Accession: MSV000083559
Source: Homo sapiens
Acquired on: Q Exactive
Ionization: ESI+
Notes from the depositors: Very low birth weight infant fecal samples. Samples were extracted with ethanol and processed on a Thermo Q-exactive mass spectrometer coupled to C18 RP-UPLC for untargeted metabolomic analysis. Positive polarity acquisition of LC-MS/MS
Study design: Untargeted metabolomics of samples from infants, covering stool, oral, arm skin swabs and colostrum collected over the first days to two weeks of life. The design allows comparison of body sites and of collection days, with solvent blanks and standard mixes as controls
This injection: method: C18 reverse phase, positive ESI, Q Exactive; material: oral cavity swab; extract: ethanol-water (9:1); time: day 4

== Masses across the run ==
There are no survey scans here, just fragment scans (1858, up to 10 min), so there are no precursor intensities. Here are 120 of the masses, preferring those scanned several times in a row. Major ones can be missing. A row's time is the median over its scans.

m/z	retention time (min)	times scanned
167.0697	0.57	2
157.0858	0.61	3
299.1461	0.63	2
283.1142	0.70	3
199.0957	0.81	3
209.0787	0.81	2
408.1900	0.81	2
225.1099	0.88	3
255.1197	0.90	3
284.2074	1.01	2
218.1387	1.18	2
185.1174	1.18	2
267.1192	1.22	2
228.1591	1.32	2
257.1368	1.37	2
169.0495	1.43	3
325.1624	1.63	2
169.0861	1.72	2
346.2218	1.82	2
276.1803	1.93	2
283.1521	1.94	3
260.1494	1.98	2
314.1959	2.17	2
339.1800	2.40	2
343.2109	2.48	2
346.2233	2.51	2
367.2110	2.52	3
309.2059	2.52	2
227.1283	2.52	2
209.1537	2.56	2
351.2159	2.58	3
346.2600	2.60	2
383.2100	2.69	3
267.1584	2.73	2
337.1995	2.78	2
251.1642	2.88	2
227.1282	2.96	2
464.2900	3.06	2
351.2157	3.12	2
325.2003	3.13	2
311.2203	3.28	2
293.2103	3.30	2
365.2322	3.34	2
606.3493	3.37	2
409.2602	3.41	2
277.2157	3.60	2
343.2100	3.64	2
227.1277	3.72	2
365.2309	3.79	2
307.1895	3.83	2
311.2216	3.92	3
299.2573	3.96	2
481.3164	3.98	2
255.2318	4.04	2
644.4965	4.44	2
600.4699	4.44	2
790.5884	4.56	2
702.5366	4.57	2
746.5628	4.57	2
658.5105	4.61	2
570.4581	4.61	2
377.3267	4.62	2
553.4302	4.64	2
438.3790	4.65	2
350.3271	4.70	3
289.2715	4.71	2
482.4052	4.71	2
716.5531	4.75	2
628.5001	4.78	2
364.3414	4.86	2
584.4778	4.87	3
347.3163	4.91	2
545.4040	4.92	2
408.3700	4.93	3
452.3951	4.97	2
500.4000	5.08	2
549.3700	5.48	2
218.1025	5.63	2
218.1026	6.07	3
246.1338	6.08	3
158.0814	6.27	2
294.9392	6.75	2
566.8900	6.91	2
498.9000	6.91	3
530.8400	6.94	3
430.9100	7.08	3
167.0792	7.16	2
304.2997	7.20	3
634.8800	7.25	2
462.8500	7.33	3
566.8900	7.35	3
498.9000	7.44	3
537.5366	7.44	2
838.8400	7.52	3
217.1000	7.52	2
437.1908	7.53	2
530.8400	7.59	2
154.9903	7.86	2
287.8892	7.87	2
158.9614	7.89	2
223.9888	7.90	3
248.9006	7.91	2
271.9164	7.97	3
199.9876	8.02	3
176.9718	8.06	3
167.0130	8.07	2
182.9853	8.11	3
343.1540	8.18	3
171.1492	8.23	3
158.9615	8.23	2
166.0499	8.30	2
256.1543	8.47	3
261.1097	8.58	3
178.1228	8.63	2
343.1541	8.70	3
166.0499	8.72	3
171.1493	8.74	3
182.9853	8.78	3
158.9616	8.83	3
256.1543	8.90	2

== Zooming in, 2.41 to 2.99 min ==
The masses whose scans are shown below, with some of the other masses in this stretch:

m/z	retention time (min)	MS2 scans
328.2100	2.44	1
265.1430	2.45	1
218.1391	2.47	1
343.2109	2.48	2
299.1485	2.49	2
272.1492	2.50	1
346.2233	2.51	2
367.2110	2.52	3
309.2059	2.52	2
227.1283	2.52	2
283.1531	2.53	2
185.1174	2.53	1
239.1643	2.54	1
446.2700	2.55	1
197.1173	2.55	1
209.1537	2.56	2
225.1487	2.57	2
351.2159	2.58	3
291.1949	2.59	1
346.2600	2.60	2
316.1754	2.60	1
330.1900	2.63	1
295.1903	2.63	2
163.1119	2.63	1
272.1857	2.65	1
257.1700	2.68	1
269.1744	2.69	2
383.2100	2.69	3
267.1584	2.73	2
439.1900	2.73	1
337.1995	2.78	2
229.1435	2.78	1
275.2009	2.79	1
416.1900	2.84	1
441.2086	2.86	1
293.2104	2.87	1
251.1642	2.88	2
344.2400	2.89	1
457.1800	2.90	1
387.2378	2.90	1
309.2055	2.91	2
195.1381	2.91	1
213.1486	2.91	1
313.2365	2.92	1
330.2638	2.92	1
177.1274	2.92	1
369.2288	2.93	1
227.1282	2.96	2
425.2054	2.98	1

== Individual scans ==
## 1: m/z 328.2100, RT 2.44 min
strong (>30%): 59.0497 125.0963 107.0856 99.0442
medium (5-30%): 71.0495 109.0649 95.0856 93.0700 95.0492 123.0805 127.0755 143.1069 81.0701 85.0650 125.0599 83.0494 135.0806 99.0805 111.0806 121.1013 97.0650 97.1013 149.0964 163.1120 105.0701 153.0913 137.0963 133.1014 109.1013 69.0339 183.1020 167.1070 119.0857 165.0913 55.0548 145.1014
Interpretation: Ion formula probably C17H30NO5+. Another ion of the same compound would help confirm this. Confidence 0.53.

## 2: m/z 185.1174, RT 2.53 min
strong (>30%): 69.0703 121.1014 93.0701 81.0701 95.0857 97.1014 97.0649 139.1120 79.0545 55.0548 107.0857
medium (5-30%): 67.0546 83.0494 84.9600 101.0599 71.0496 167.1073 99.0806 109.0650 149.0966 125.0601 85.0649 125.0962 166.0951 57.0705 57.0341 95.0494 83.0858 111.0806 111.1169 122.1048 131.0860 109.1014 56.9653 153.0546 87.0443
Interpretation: Peaks explained: 121.1014 C9H13+, 93.0701 C7H9+, 69.0703 C5H9+. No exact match. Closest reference: Allyl hexanoate, C=CCOC(=O)CCCCC ([M+H]+ 157.1223), shifted by +27.9949 (+CO). That gives C10H16O3 ([M+H]+). The scaffold is a hypothesis.

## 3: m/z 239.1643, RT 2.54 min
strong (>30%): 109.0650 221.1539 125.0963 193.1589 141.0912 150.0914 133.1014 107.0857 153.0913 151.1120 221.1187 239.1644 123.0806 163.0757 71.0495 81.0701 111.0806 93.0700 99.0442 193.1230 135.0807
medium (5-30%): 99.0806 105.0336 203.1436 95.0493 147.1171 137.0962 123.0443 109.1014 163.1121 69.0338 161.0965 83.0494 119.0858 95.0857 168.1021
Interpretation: Assigned product ions: 221.1539 C14H21O2+, 193.1589 C13H21O+, 141.0912 C8H13O2+, 109.0650 C7H9O+. The ion is C14H23O3+. Confidence 1.00.

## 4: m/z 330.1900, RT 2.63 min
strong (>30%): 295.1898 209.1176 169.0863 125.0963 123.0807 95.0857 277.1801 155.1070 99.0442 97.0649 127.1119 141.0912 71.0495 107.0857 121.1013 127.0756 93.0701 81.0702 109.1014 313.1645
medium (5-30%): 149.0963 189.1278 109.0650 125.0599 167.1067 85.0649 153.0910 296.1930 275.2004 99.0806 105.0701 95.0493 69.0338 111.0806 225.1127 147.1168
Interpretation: Losses from the precursor: NH3 to 313.1645, C8H13NO5 to 127.1119. Assigned ions: 209.1176 C12H17O3+, 169.0863 C9H13O3+. Ion C16H28NO6+, likely [M+NH4]+ of C16H24O6; structure open. Confidence 0.91.

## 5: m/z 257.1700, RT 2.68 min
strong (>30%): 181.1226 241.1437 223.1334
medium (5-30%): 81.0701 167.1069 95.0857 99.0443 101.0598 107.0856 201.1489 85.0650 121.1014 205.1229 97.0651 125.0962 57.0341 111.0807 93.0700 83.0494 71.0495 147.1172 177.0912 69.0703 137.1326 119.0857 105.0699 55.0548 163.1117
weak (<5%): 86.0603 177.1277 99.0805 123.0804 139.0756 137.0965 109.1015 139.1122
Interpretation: Low-mass fragments fit 121.1014 C9H13+, 107.0856 C8H11+, 95.0857 C7H11+, 81.0701 C6H9+, 57.0341 C3H5O+.

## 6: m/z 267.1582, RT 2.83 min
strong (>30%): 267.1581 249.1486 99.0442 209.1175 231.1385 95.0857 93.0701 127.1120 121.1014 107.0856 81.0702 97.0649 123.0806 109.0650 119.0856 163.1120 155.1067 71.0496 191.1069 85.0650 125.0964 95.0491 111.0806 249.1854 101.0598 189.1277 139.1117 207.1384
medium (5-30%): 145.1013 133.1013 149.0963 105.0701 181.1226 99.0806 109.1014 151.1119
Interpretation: Fragments: 249.1486 C15H21O3+, 231.1385 C15H19O2+, 209.1175 C12H17O3+, 99.0442 C5H7O2+. The ion is C15H23O4+. Confidence 1.00.

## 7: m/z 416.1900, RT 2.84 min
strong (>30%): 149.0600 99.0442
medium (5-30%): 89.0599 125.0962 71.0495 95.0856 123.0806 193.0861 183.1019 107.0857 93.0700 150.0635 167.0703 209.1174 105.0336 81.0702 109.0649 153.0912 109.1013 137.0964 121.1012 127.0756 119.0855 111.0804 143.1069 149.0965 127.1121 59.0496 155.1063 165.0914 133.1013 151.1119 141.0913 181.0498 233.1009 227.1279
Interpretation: Fragments: 149.0600 C9H9O2+, 99.0442 C5H7O2+, 89.0599 C4H9O2+, 71.0495 C4H7O+. Ion C19H30NO9+, likely [M+NH4]+ of C19H26O9; structure open. Confidence 0.91.

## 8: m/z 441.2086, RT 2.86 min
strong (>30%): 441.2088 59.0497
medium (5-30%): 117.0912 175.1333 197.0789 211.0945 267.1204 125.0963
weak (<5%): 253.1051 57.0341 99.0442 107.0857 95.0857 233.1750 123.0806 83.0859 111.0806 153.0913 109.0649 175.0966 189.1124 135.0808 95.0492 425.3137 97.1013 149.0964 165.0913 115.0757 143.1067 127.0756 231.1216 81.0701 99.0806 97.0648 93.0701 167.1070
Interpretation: Assigned ions: 197.0789 C8H14NaO4+, 175.1333 C9H19O3+, 117.0912 C6H13O2+, 59.0497 C3H7O+. Ion C20H34NaO9+, likely [M+Na]+ of C20H34O9; structure open. Confidence 0.98.

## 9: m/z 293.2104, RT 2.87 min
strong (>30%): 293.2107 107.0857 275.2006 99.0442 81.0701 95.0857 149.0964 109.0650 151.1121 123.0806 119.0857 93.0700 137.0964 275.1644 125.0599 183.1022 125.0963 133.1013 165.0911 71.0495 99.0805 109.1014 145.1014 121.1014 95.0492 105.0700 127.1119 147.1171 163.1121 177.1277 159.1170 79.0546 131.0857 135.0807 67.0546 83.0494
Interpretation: Assigned product ions: 275.2006 C18H27O2+, 107.0857 C8H11+. The ion is C18H29O3+. Confidence 1.00.

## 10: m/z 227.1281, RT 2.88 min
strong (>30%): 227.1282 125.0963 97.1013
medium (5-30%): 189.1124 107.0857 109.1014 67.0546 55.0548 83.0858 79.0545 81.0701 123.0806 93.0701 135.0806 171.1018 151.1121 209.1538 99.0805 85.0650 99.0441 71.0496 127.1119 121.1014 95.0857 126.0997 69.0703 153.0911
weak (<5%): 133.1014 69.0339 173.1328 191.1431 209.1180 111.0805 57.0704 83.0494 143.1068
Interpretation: Fragment formulas: 189.1124 C9H17O4+, 107.0857 C8H11+, 97.1013 C7H13+. The ion is C12H19O4+. Confidence 1.00.

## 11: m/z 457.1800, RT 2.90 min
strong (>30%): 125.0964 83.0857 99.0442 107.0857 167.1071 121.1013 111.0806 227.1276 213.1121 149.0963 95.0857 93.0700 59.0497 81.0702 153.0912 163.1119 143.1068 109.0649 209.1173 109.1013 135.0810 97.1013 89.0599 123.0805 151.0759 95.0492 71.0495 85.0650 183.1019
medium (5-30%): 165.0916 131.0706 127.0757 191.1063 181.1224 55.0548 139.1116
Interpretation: Elutes with scan 8, and the two masses fit one molecule, C20H34O9, as [M+Na]+ there and [M+K]+ here. From this scan alone: Low-mass fragments fit 121.1013 C9H13+, 107.0857 C8H11+, 95.0857 C7H11+, 93.0700 C7H9+, 83.0857 C6H11+. Tentative formulas, best first: C24H29N2O5S+, score 0.10.

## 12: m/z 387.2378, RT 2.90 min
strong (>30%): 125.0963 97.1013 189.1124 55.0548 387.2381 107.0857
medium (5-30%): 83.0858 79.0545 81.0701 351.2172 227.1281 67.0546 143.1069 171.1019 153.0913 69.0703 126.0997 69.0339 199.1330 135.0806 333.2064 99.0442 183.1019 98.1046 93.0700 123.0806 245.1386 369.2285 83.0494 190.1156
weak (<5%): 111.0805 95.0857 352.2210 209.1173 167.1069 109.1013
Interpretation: Peaks explained: 189.1124 C9H17O4+, 97.1013 C7H13+. The ion is C20H35O7+. Confidence 1.00.

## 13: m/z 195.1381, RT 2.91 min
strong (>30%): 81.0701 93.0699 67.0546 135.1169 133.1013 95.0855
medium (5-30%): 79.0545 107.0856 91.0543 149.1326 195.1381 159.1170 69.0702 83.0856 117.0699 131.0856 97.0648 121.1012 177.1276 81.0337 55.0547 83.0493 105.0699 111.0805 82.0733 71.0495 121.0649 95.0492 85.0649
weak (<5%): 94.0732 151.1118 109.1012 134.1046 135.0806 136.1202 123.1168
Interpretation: Assigned product ions: 135.1169 C10H15+, 133.1013 C10H13+, 95.0855 C7H11+, 93.0699 C7H9+, 81.0701 C6H9+, 67.0546 C5H7+. The ion is C12H19O2+. Confidence 1.00.

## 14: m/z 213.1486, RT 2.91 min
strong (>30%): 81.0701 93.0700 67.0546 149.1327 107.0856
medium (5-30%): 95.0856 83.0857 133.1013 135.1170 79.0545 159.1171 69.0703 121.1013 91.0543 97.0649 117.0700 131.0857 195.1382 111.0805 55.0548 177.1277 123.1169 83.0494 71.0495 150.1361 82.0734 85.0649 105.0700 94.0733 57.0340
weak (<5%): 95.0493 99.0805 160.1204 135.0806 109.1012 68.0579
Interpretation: Peaks explained: 93.0700 C7H9+, 81.0701 C6H9+. The ion is C12H21O3+. Confidence 1.00.

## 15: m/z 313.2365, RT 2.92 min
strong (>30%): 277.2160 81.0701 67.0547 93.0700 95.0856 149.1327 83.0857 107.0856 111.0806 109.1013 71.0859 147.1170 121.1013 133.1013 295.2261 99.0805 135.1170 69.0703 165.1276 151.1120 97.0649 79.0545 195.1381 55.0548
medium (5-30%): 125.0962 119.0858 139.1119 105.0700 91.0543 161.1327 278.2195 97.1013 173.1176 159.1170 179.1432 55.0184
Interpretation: Assigned ions: 277.2160 C18H29O2+, 81.0701 C6H9+. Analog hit: FA 18:2;O3 | [M+H-H2O]+ | delta +2.0157 | +H2. Ion formula C18H33O4+. Suggests two more hydrogens (a reduced form). The link is tentative.

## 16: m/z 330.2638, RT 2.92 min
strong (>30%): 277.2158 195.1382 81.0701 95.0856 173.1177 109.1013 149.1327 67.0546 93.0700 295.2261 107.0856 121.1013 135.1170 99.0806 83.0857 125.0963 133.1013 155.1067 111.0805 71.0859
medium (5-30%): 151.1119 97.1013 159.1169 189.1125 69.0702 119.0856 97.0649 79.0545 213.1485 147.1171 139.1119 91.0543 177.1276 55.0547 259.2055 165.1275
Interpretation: Ion C18H36NO4+, likely [M+NH4]+ of C18H32O4; structure open. Confidence 0.97.

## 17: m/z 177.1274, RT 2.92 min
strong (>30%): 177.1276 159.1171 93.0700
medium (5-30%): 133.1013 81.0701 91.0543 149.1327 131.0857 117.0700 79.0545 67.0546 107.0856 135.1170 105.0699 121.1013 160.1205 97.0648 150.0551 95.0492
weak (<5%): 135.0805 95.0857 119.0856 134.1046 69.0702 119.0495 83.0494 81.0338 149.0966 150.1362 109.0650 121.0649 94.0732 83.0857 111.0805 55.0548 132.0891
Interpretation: Assigned product ions: 159.1171 C12H15+, 149.1327 C11H17+, 133.1013 C10H13+, 93.0700 C7H9+, 91.0543 C7H7+, 81.0701 C6H9+. The ion is C12H17O+. Confidence 1.00.

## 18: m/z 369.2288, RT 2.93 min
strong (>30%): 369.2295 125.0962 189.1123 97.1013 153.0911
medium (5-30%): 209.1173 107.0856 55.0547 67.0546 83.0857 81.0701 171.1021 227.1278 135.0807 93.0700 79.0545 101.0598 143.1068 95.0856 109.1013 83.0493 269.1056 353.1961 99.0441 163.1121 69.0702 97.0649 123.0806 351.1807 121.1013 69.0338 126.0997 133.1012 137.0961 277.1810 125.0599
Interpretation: The ion is C20H33O6+. Confidence 1.00.

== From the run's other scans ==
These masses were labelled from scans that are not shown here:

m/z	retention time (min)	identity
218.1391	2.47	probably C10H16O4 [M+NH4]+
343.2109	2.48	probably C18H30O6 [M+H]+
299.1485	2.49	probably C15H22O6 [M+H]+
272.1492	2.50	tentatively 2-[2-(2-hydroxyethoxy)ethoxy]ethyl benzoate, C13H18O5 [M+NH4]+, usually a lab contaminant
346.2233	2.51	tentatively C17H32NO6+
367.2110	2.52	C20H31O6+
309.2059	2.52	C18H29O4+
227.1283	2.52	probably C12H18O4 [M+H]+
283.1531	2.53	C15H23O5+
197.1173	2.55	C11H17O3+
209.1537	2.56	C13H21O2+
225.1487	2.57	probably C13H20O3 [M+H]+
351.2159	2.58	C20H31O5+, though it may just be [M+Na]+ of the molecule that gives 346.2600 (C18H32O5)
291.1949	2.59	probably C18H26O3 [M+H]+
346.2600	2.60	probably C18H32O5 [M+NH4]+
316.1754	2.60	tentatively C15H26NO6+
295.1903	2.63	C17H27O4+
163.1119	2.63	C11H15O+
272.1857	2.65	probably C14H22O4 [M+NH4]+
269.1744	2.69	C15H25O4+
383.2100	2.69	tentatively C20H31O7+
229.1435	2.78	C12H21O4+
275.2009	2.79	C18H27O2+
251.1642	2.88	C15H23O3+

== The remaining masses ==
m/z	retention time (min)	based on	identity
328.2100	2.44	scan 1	tentatively C17H30NO5+
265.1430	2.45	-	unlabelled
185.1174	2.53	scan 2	probably C10H16O3 [M+H]+
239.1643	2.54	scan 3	C14H23O3+
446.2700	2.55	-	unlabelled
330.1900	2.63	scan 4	probably C16H24O6 [M+NH4]+
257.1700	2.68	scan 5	unlabelled
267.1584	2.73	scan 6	C15H23O4+
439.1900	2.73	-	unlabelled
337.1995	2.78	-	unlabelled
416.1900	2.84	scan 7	probably C19H26O9 [M+NH4]+
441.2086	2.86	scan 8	probably C20H34O9 [M+Na]+
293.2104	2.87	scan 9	C18H29O3+
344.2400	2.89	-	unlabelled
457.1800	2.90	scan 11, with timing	probably [M+K]+ of the molecule that gives 441.2086 (C20H34O9)
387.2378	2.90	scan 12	C20H35O7+
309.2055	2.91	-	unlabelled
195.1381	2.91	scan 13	C12H19O2+
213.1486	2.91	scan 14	C12H21O3+
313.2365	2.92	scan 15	C18H33O4+
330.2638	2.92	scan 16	probably C18H32O4 [M+NH4]+
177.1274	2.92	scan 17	C12H17O+
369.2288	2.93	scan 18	C20H33O6+
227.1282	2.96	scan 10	C12H19O4+
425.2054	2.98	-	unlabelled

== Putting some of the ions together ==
- At 2.86 min, 2 masses probably come from one molecule, C20H34O9: 441.2086 [M+Na]+ and 457.1800 [M+K]+.